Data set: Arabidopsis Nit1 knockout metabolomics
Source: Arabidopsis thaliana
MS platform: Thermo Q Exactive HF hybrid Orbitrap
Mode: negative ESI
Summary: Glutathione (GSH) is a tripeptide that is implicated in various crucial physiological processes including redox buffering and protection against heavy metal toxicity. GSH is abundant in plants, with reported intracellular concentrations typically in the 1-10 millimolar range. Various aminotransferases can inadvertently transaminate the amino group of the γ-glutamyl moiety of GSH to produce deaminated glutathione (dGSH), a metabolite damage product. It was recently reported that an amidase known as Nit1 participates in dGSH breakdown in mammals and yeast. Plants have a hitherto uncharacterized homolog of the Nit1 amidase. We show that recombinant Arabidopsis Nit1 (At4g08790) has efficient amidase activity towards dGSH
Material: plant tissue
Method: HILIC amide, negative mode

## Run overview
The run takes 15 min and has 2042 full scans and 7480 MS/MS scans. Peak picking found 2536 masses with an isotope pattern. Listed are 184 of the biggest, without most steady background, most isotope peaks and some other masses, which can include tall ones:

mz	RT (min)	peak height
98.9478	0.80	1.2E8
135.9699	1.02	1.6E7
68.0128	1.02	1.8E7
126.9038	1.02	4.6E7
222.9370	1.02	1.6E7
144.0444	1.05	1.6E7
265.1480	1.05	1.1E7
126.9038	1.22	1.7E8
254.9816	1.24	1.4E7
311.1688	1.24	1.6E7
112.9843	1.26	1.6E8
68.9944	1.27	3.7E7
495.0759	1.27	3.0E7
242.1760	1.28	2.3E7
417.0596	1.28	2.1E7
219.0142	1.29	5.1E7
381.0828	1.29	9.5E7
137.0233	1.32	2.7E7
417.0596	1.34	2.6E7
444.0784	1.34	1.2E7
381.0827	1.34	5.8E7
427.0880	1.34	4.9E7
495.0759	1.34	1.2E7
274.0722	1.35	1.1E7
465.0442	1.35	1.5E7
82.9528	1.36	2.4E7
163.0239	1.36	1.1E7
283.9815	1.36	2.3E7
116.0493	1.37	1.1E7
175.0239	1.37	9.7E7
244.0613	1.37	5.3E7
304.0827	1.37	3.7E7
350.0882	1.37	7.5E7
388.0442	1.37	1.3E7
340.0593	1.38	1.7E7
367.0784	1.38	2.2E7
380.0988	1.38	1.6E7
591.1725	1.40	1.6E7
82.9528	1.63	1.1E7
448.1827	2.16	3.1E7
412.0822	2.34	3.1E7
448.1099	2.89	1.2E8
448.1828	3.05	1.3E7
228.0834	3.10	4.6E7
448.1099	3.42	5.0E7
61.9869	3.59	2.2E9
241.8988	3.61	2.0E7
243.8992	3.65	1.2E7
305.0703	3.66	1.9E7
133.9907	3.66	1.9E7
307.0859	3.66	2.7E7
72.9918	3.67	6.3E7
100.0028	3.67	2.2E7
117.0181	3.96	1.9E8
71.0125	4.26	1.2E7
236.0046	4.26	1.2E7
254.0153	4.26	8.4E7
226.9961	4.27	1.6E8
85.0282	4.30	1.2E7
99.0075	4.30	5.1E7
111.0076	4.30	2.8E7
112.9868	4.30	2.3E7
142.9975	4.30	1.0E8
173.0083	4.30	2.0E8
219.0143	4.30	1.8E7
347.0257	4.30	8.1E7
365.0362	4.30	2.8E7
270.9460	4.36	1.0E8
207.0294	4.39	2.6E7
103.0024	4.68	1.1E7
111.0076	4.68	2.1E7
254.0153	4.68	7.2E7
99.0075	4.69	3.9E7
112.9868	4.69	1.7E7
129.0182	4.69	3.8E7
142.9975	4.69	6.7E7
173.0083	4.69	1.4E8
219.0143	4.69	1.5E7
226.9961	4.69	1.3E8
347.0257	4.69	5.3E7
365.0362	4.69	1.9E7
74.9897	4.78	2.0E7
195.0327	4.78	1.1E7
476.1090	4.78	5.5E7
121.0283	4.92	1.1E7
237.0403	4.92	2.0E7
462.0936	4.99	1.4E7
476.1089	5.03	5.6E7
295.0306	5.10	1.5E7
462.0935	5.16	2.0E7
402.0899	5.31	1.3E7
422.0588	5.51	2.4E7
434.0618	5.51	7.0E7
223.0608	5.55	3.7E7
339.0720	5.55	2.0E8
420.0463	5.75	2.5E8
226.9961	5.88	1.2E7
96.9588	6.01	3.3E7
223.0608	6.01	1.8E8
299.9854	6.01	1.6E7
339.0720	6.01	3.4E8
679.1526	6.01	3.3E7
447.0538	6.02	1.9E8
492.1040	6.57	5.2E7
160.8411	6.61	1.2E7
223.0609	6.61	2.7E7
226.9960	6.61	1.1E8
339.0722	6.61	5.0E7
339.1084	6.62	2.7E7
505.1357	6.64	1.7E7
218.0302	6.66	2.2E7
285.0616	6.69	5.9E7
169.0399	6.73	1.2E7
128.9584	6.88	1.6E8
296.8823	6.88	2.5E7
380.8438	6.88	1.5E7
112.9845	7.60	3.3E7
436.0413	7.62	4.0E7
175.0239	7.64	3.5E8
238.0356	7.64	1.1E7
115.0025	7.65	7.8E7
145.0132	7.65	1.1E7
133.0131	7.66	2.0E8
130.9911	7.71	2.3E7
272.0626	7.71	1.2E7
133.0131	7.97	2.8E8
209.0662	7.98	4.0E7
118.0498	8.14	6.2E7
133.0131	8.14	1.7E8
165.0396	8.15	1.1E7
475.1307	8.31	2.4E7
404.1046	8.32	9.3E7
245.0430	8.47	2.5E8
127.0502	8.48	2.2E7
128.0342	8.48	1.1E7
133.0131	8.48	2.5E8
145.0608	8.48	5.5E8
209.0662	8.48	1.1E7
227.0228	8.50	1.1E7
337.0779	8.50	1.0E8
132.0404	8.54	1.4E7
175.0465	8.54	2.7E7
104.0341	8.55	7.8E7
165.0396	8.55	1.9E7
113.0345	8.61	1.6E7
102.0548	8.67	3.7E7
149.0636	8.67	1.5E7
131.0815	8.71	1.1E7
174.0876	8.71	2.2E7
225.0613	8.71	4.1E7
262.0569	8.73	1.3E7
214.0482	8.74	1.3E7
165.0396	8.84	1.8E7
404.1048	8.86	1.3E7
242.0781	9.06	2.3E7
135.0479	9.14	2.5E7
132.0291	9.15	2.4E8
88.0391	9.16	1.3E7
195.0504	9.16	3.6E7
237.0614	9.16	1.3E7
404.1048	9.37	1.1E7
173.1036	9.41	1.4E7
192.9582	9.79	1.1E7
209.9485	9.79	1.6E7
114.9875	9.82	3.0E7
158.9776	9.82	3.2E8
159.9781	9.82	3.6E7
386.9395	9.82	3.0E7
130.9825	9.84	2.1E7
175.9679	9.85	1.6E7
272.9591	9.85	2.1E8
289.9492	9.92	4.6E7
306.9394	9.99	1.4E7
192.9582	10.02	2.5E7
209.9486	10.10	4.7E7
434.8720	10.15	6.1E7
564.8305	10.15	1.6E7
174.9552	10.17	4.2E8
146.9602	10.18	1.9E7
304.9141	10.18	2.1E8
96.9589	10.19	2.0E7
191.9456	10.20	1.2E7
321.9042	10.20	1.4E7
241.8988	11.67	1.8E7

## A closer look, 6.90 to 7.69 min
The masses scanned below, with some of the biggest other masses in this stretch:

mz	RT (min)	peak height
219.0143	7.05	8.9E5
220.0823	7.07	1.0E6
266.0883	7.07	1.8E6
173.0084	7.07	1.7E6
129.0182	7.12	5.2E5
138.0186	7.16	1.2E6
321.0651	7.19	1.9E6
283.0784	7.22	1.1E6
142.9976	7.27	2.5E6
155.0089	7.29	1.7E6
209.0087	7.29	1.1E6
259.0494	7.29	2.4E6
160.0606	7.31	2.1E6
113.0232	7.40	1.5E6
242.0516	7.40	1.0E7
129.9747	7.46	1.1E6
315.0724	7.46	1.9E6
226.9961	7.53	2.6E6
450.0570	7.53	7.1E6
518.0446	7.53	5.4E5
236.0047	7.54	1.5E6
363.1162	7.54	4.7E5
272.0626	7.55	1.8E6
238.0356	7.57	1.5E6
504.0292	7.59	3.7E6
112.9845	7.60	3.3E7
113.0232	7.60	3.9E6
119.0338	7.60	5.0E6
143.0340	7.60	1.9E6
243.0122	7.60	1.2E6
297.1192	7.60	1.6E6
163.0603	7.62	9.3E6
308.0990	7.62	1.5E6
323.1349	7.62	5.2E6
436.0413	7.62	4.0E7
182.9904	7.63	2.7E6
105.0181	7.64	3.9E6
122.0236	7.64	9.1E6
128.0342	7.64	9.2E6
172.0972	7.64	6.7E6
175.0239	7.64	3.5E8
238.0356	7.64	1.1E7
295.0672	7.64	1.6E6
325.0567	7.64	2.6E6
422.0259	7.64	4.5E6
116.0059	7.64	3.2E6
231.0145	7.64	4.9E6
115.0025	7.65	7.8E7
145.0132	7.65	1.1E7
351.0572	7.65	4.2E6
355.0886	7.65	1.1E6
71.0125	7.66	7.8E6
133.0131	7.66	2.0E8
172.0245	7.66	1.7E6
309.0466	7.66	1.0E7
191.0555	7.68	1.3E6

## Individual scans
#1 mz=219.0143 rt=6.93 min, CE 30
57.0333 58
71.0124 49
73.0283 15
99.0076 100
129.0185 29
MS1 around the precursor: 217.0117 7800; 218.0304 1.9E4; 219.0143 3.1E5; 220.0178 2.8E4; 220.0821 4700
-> The ion is C7H7O8-. Estimated probability 0.98.
Annotated peaks: 129.0185 = C5H5O4-; 99.0076 = C4H3O3-; 73.0283 = C3H5O2-; 71.0124 = C3H3O2-; 57.0333 = C3H5O-

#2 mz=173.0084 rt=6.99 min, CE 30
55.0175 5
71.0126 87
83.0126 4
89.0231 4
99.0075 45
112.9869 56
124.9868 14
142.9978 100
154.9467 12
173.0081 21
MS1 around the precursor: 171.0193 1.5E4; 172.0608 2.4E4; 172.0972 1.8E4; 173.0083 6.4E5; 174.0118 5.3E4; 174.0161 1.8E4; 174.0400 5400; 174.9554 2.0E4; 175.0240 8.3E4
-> [M-H]-, C6H6O6, OC(CO)C1OC(=O)C(=O)C1=O, Dehydroascorbic acid [level 2] Stereochemistry is not determined. Class: Organoheterocyclic compounds > Lactones.
Annotated peaks: 173.0081 = C6H5O6- (precursor); 142.9978 = C5H3O5-; 112.9869 = C4HO4-; 99.0075 = C4H3O3-; 83.0126 = C4H3O2-; 71.0126 = C3H3O2-; 55.0175 = C3H3O-

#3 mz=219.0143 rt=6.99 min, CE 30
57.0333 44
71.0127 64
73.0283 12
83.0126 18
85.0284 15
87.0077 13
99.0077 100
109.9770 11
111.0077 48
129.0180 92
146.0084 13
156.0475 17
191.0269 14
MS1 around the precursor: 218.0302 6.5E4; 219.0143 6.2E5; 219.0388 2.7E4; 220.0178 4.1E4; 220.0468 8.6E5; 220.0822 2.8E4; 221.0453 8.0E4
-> The ion is C7H7O8-. Estimated probability 0.99.
Annotated peaks: 129.0180 = C5H5O4-; 111.0077 = C5H3O3-; 99.0077 = C4H3O3-; 87.0077 = C3H3O3-; 85.0284 = C4H5O2-; 83.0126 = C4H3O2-; 73.0283 = C3H5O2-; 71.0127 = C3H3O2-; 57.0333 = C3H5O-

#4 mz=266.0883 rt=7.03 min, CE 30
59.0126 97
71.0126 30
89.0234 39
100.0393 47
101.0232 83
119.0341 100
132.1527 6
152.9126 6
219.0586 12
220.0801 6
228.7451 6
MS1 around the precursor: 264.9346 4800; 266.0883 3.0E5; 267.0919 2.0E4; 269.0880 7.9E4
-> N-acetylglucosamine, C8H15NO6, [M+HCOO]-, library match (level 2). SMILES CC(O)=NC1C(O)OC(CO)C(O)C1O The spectrum does not separate it from N-Acetyl-D-Mannosamine (CC(=O)NC(C=O)C(O)C(O)C(O)CO). Compound class: Organic oxygen compounds / Organooxygen compounds.
Annotated peaks: 119.0341 = C4H7O4-; 101.0232 = C4H5O3-; 100.0393 = C4H6NO2-; 89.0234 = C3H5O3-; 71.0126 = C3H3O2-; 59.0126 = C2H3O2-

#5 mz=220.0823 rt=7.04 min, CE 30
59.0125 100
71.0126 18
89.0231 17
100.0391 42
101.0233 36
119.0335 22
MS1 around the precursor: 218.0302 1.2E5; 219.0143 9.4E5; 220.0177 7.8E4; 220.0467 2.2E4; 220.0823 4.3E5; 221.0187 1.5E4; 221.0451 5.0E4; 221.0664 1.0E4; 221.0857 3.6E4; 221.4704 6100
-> Elutes with scan 4, and the two masses fit one molecule, C8H15NO6, as [M+HCOO]- there and [M-H]- here. Level 2: N-acetylglucosamine | C8H15NO6 | [M-H]- | CC(O)=NC1C(O)OC(CO)C(O)C1O The isomer N-Acetyl-D-Mannosamine (CC(=O)NC(C=O)C(O)C(O)C(O)CO) fits about as well. Compound class: Organooxygen compounds.
Annotated peaks: 119.0335 = C4H7O4-; 101.0233 = C4H5O3-; 100.0391 = C4H6NO2-; 89.0231 = C3H5O3-; 71.0126 = C3H3O2-; 59.0125 = C2H3O2-

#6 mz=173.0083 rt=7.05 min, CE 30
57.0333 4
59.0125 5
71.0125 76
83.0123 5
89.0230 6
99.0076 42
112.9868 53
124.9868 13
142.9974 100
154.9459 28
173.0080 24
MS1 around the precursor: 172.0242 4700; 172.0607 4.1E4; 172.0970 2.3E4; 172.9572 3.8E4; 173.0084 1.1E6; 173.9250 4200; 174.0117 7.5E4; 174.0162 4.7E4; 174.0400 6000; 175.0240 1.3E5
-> [M-H]-, C6H6O6, O=C1OC(C(O)CO)C(=O)C1=O, Dehydroascorbic acid [level 2]. (Organoheterocyclic compounds / Lactones).
Annotated peaks: 173.0080 = C6H5O6- (precursor); 142.9974 = C5H3O5-; 112.9868 = C4HO4-; 99.0076 = C4H3O3-; 83.0123 = C4H3O2-; 71.0125 = C3H3O2-; 59.0125 = C2H3O2- acetate or sugar cross-ring ion; 57.0333 = C3H5O-

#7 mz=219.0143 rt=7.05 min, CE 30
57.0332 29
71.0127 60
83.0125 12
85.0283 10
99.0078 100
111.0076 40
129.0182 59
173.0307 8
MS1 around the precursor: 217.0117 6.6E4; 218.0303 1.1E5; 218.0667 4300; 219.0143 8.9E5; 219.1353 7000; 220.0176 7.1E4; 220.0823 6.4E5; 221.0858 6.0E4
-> The ion is C7H7O8-. Estimated probability 0.99.
Annotated peaks: 129.0182 = C5H5O4-; 111.0076 = C5H3O3-; 99.0078 = C4H3O3-; 85.0283 = C4H5O2-; 83.0125 = C4H3O2-; 71.0127 = C3H3O2-; 57.0332 = C3H5O-

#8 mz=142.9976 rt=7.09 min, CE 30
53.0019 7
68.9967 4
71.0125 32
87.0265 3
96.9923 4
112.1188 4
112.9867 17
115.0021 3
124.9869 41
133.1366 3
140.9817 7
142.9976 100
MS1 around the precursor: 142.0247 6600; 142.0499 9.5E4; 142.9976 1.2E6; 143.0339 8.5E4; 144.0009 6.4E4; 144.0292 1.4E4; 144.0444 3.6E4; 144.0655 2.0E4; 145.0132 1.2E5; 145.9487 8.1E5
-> The ion is C5H3O5-. Estimated probability 1.00.
Annotated peaks: 142.9976 = C5H3O5- (precursor); 115.0021 = C4H3O4-; 112.9867 = C4HO4-; 96.9923 = C4HO3-; 71.0125 = C3H3O2-; 68.9967 = C3HO2-; 53.0019 = C3HO-

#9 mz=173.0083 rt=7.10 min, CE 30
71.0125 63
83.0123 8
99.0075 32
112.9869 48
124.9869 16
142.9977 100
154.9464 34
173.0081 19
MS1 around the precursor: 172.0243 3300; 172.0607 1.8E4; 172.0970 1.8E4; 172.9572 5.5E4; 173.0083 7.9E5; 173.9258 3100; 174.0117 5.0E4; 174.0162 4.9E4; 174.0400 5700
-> [M-H]-, C6H6O6, O=C1OC(C(O)CO)C(=O)C1=O, Dehydroascorbic acid [level 2]. (Organoheterocyclic compounds / Lactones).
Annotated peaks: 173.0081 = C6H5O6- (precursor); 142.9977 = C5H3O5-; 112.9869 = C4HO4-; 99.0075 = C4H3O3-; 83.0123 = C4H3O2-; 71.0125 = C3H3O2-

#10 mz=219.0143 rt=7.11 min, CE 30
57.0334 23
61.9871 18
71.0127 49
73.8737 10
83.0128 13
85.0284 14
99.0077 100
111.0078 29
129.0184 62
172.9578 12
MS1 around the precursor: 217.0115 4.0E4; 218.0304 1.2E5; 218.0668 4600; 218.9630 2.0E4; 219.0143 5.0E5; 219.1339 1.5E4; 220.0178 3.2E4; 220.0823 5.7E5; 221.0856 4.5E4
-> The ion is C7H7O8-. Estimated probability 0.99.
Annotated peaks: 129.0184 = C5H5O4-; 111.0078 = C5H3O3-; 99.0077 = C4H3O3-; 85.0284 = C4H5O2-; 83.0128 = C4H3O2-; 71.0127 = C3H3O2-; 57.0334 = C3H5O-

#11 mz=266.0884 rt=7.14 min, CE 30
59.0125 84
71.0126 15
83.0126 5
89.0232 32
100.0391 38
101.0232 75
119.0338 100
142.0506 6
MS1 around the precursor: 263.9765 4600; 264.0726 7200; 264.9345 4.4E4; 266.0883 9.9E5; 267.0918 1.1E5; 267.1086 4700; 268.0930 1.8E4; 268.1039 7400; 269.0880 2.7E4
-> [M+HCOO]- of N-acetylglucosamine (C8H15NO6); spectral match. CC(O)=NC1C(O)OC(CO)C(O)C1O Alternative with the same formula: N-Acetyl-D-Mannosamine (CC(=O)NC(C=O)C(O)C(O)C(O)CO). Belongs to Organic oxygen compounds / Organooxygen compounds.
Annotated peaks: 142.0506 = C6H8NO3-; 119.0338 = C4H7O4-; 101.0232 = C4H5O3-; 100.0391 = C4H6NO2-; 89.0232 = C3H5O3-; 83.0126 = C4H3O2-; 71.0126 = C3H3O2-; 59.0125 = C2H3O2-

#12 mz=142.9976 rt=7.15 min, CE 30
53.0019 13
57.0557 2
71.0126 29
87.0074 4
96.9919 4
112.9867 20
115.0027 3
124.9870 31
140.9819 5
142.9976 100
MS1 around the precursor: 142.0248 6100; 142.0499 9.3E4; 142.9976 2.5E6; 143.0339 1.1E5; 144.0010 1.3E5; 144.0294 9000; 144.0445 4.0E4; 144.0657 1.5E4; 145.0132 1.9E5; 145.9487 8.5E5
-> The ion is C5H3O5-. Estimated probability 1.00.
Annotated peaks: 142.9976 = C5H3O5- (precursor); 115.0027 = C4H3O4-; 112.9867 = C4HO4-; 96.9919 = C4HO3-; 87.0074 = C3H3O3-; 71.0126 = C3H3O2-; 53.0019 = C3HO-

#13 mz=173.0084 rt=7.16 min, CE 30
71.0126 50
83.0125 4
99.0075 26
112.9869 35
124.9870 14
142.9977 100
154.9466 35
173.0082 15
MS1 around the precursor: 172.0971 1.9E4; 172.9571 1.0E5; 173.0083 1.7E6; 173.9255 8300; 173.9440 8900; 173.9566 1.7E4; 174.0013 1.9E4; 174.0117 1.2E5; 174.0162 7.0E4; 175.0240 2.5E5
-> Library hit: Dehydroascorbic acid; C6H6O6; [M-H]-; O=C1OC(C(O)CO)C(=O)C1=O. Isomers are not excluded. Class: Organoheterocyclic compounds > Lactones.
Annotated peaks: 173.0082 = C6H5O6- (precursor); 142.9977 = C5H3O5-; 112.9869 = C4HO4-; 99.0075 = C4H3O3-; 83.0125 = C4H3O2-; 71.0126 = C3H3O2-

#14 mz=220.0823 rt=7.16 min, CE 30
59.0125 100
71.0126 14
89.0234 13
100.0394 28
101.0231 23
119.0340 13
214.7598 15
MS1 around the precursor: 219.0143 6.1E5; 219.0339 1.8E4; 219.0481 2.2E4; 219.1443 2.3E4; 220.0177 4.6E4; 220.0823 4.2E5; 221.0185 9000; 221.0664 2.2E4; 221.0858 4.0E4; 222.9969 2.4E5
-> Appears at about the same time as scan 4, and the two masses fit one molecule, C8H15NO6, as [M+HCOO]- there and [M-H]- here. Neutral formula C8H15NO6 ([M-H]-); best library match N-acetylglucosamine, SMILES CC(O)=NC1C(O)OC(CO)C(O)C1O. The isomer N-Acetyl-D-Mannosamine (CC(=O)NC(C=O)C(O)C(O)C(O)CO) fits about as well. (Organic oxygen compounds / Organooxygen compounds).
Annotated peaks: 119.0340 = C4H7O4-; 101.0231 = C4H5O3-; 100.0394 = C4H6NO2-; 89.0234 = C3H5O3-; 71.0126 = C3H3O2-; 59.0125 = C2H3O2-

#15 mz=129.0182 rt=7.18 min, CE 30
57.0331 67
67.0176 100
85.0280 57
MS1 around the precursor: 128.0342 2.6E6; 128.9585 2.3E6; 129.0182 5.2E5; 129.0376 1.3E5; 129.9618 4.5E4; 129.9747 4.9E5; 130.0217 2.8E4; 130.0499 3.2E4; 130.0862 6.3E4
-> The ion is C5H5O4-. Estimated probability 1.00.
Annotated peaks: 85.0280 = C4H5O2-; 67.0176 = C4H3O-; 57.0331 = C3H5O-

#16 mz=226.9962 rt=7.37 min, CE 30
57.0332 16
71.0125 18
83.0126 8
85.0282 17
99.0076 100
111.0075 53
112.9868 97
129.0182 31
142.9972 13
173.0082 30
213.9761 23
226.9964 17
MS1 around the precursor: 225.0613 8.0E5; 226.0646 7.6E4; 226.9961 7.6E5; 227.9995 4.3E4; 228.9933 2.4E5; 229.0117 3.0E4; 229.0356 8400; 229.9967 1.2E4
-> C6H8ClO7-; most likely C6H9ClO7 as [M-H]-. No structure assigned. Estimated probability 0.81.
Annotated peaks: 226.9964 = C6H8ClO7- (precursor); 173.0082 = C6H5O6-; 142.9972 = C5H3O5-; 129.0182 = C5H5O4-; 112.9868 = C4HO4-; 111.0075 = C5H3O3-; 99.0076 = C4H3O3-; 85.0282 = C4H5O2-; 83.0126 = C4H3O2-; 71.0125 = C3H3O2-; 57.0332 = C3H5O-
Structure candidates, most likely first: 8% O=C1OC(C(O)CO)C2(O)OC12O as [M+Cl]-; 7% 5-[(1S)-1,2-dihydroxyethyl]-4-hydroperoxyoxolane-2,3-dione, O=C1OC(C(O)CO)C(OO)C1=O as [M+Cl]-; 6% 5-[(1S)-1,2-dihydroxyethyl]-3,3-dihydroxyoxolane-2,4-dione, O=C1OC(C(O)CO)C(=O)C1(O)O as [M+Cl]-; 4% O=C(O)C(O)C(O)C(Cl)C(O)C(=O)O as [M-H]- (in silico); 75% not listed

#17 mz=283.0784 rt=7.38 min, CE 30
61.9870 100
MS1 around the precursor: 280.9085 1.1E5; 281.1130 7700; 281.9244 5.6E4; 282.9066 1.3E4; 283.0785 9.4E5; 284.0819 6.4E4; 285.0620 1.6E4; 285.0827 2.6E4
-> Tentative formulas, best first: C8H15N2O9-, score 0.40.

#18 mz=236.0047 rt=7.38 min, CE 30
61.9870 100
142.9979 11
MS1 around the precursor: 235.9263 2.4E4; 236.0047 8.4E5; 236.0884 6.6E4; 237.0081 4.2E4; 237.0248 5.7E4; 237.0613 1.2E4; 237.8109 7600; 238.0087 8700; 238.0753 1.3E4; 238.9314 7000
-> Likely inorganic or metal-containing ion. Estimated probability 0.65.

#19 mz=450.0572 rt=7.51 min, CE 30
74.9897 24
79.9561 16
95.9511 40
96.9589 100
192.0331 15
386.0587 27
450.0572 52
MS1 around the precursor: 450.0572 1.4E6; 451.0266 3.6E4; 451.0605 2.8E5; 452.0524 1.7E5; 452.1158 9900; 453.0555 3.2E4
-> Level 2: (Methylsulfinyl)pentyl glucosinolate | C13H25NO10S3 | [M-H]- | C(CCC(=NOS(=O)(=O)O)SC1OC(CO)C(O)C(O)C1O)CCS(C)=O Stereochemistry is not determined. Class: Organic oxygen compounds / Organooxygen compounds.
Annotated peaks: 450.0572 = C13H24NO10S3- (precursor); 192.0331 = C6H10NO4S-; 96.9589 = HO4S- hydrogen sulfate; 74.9897 = C2H3OS-

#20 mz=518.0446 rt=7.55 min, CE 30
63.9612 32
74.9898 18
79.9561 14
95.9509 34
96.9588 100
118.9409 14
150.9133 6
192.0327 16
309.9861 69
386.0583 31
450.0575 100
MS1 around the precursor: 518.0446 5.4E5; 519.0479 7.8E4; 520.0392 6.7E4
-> Comes out with scan 19, and the two masses fit one molecule, C13H25NO10S3, as [M-H]- there and [M-H+HCOONa]- here. That would make the ion C14H25NNaO12S3-.
Annotated peaks: 192.0327 = C6H10NO4S-; 96.9588 = HO4S-; 74.9898 = C2H3OS-

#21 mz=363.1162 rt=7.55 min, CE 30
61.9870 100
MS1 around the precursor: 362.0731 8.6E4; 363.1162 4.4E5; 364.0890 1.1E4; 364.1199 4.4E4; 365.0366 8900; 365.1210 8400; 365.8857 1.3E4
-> Tentative formulas, best first: C12H19N4O9-, score 0.23.

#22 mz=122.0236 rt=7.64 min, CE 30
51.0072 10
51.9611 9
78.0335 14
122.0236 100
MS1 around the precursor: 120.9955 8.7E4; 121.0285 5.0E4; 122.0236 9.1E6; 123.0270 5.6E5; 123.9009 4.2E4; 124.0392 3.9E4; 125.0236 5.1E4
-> Tentative composition C6H4NO2-.

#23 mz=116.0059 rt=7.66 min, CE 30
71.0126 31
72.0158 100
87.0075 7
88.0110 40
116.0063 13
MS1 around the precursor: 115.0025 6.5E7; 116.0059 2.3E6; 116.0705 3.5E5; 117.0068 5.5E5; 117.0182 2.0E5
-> Tentative composition C4H3O4-. The selected precursor is its M+1 isotope peak.

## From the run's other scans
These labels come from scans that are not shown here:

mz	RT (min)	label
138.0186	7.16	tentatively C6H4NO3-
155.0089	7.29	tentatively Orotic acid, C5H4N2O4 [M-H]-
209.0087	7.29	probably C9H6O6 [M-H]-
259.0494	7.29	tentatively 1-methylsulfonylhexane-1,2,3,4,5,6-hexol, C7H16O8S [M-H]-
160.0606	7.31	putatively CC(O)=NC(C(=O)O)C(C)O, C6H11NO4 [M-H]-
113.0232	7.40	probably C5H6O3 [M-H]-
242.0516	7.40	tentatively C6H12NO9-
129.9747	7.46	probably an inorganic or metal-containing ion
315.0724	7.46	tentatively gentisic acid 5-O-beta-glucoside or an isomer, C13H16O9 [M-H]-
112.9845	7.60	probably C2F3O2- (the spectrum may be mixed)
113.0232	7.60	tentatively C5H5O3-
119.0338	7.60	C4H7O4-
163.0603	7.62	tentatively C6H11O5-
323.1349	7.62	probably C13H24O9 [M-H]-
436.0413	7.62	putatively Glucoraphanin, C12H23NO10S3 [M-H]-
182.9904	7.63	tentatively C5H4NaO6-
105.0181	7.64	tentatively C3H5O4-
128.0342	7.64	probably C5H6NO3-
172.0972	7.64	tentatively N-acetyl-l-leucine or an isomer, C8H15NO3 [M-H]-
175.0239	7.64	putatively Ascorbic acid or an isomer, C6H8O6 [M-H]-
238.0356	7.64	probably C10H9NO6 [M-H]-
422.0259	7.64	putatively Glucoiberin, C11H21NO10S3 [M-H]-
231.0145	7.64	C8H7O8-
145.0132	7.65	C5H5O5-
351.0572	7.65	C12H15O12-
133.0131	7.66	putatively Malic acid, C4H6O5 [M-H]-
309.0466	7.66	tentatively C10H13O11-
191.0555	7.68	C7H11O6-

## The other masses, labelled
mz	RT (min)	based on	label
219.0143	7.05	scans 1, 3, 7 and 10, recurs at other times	C7H7O8- (perhaps background, or a peak's tail)
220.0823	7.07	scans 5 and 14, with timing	probably [M-H]- of the molecule that gives 266.0883 (putatively N-acetylglucosamine or an isomer)
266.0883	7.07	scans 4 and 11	putatively N-acetylglucosamine or an isomer, C8H15NO6 [M+HCOO]-
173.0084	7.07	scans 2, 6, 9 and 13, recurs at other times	putatively Dehydroascorbic acid, C6H6O6 [M-H]- (perhaps background, or a peak's tail)
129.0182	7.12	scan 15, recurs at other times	C5H5O4- (perhaps background, or a peak's tail)
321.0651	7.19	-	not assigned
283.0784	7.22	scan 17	not assigned
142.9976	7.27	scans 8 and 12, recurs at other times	C5H3O5- (perhaps background, or a peak's tail)
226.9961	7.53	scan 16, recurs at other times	probably C6H9ClO7 [M-H]- (perhaps background, or a peak's tail)
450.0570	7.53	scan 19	putatively (Methylsulfinyl)pentyl glucosinolate, C13H25NO10S3 [M-H]-
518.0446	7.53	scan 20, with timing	probably [M-H+HCOONa]- of the molecule that gives 450.0570 (putatively (Methylsulfinyl)pentyl glucosinolate)
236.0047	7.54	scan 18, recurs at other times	probably an inorganic or metal-containing ion (perhaps background, or a peak's tail)
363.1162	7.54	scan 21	not assigned
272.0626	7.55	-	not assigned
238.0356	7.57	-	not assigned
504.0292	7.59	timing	probably [M-H+HCOONa]- of the molecule that gives 436.0413 (putatively Glucoraphanin)
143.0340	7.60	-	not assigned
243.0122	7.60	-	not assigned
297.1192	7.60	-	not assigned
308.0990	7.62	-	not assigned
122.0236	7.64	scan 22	tentatively C6H4NO2-
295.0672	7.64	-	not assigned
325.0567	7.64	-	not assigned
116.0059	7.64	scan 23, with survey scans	probably an isotope peak of 115.0025
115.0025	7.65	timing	probably [M-H-H2O]- of the molecule that gives 133.0131 (putatively Malic acid)
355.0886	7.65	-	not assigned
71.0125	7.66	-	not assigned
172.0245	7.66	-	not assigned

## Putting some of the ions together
- At 7.07 min, 2 masses probably come from one molecule, putatively N-acetylglucosamine or an isomer (C8H15NO6): 266.0883 [M+HCOO]- and 220.0823 [M-H]-.
- At 7.53 min, 2 masses probably come from one molecule, putatively (Methylsulfinyl)pentyl glucosinolate (C13H25NO10S3): 450.0570 [M-H]- and 518.0446 [M-H+HCOONa]-.
- At 7.62 min, 2 masses probably come from one molecule, putatively Glucoraphanin (C12H23NO10S3): 436.0413 [M-H]- and 504.0292 [M-H+HCOONa]-.
- At 7.66 min, 2 masses probably come from one molecule, putatively Malic acid (C4H6O5): 133.0131 [M-H]- and 115.0025 [M-H-H2O]-.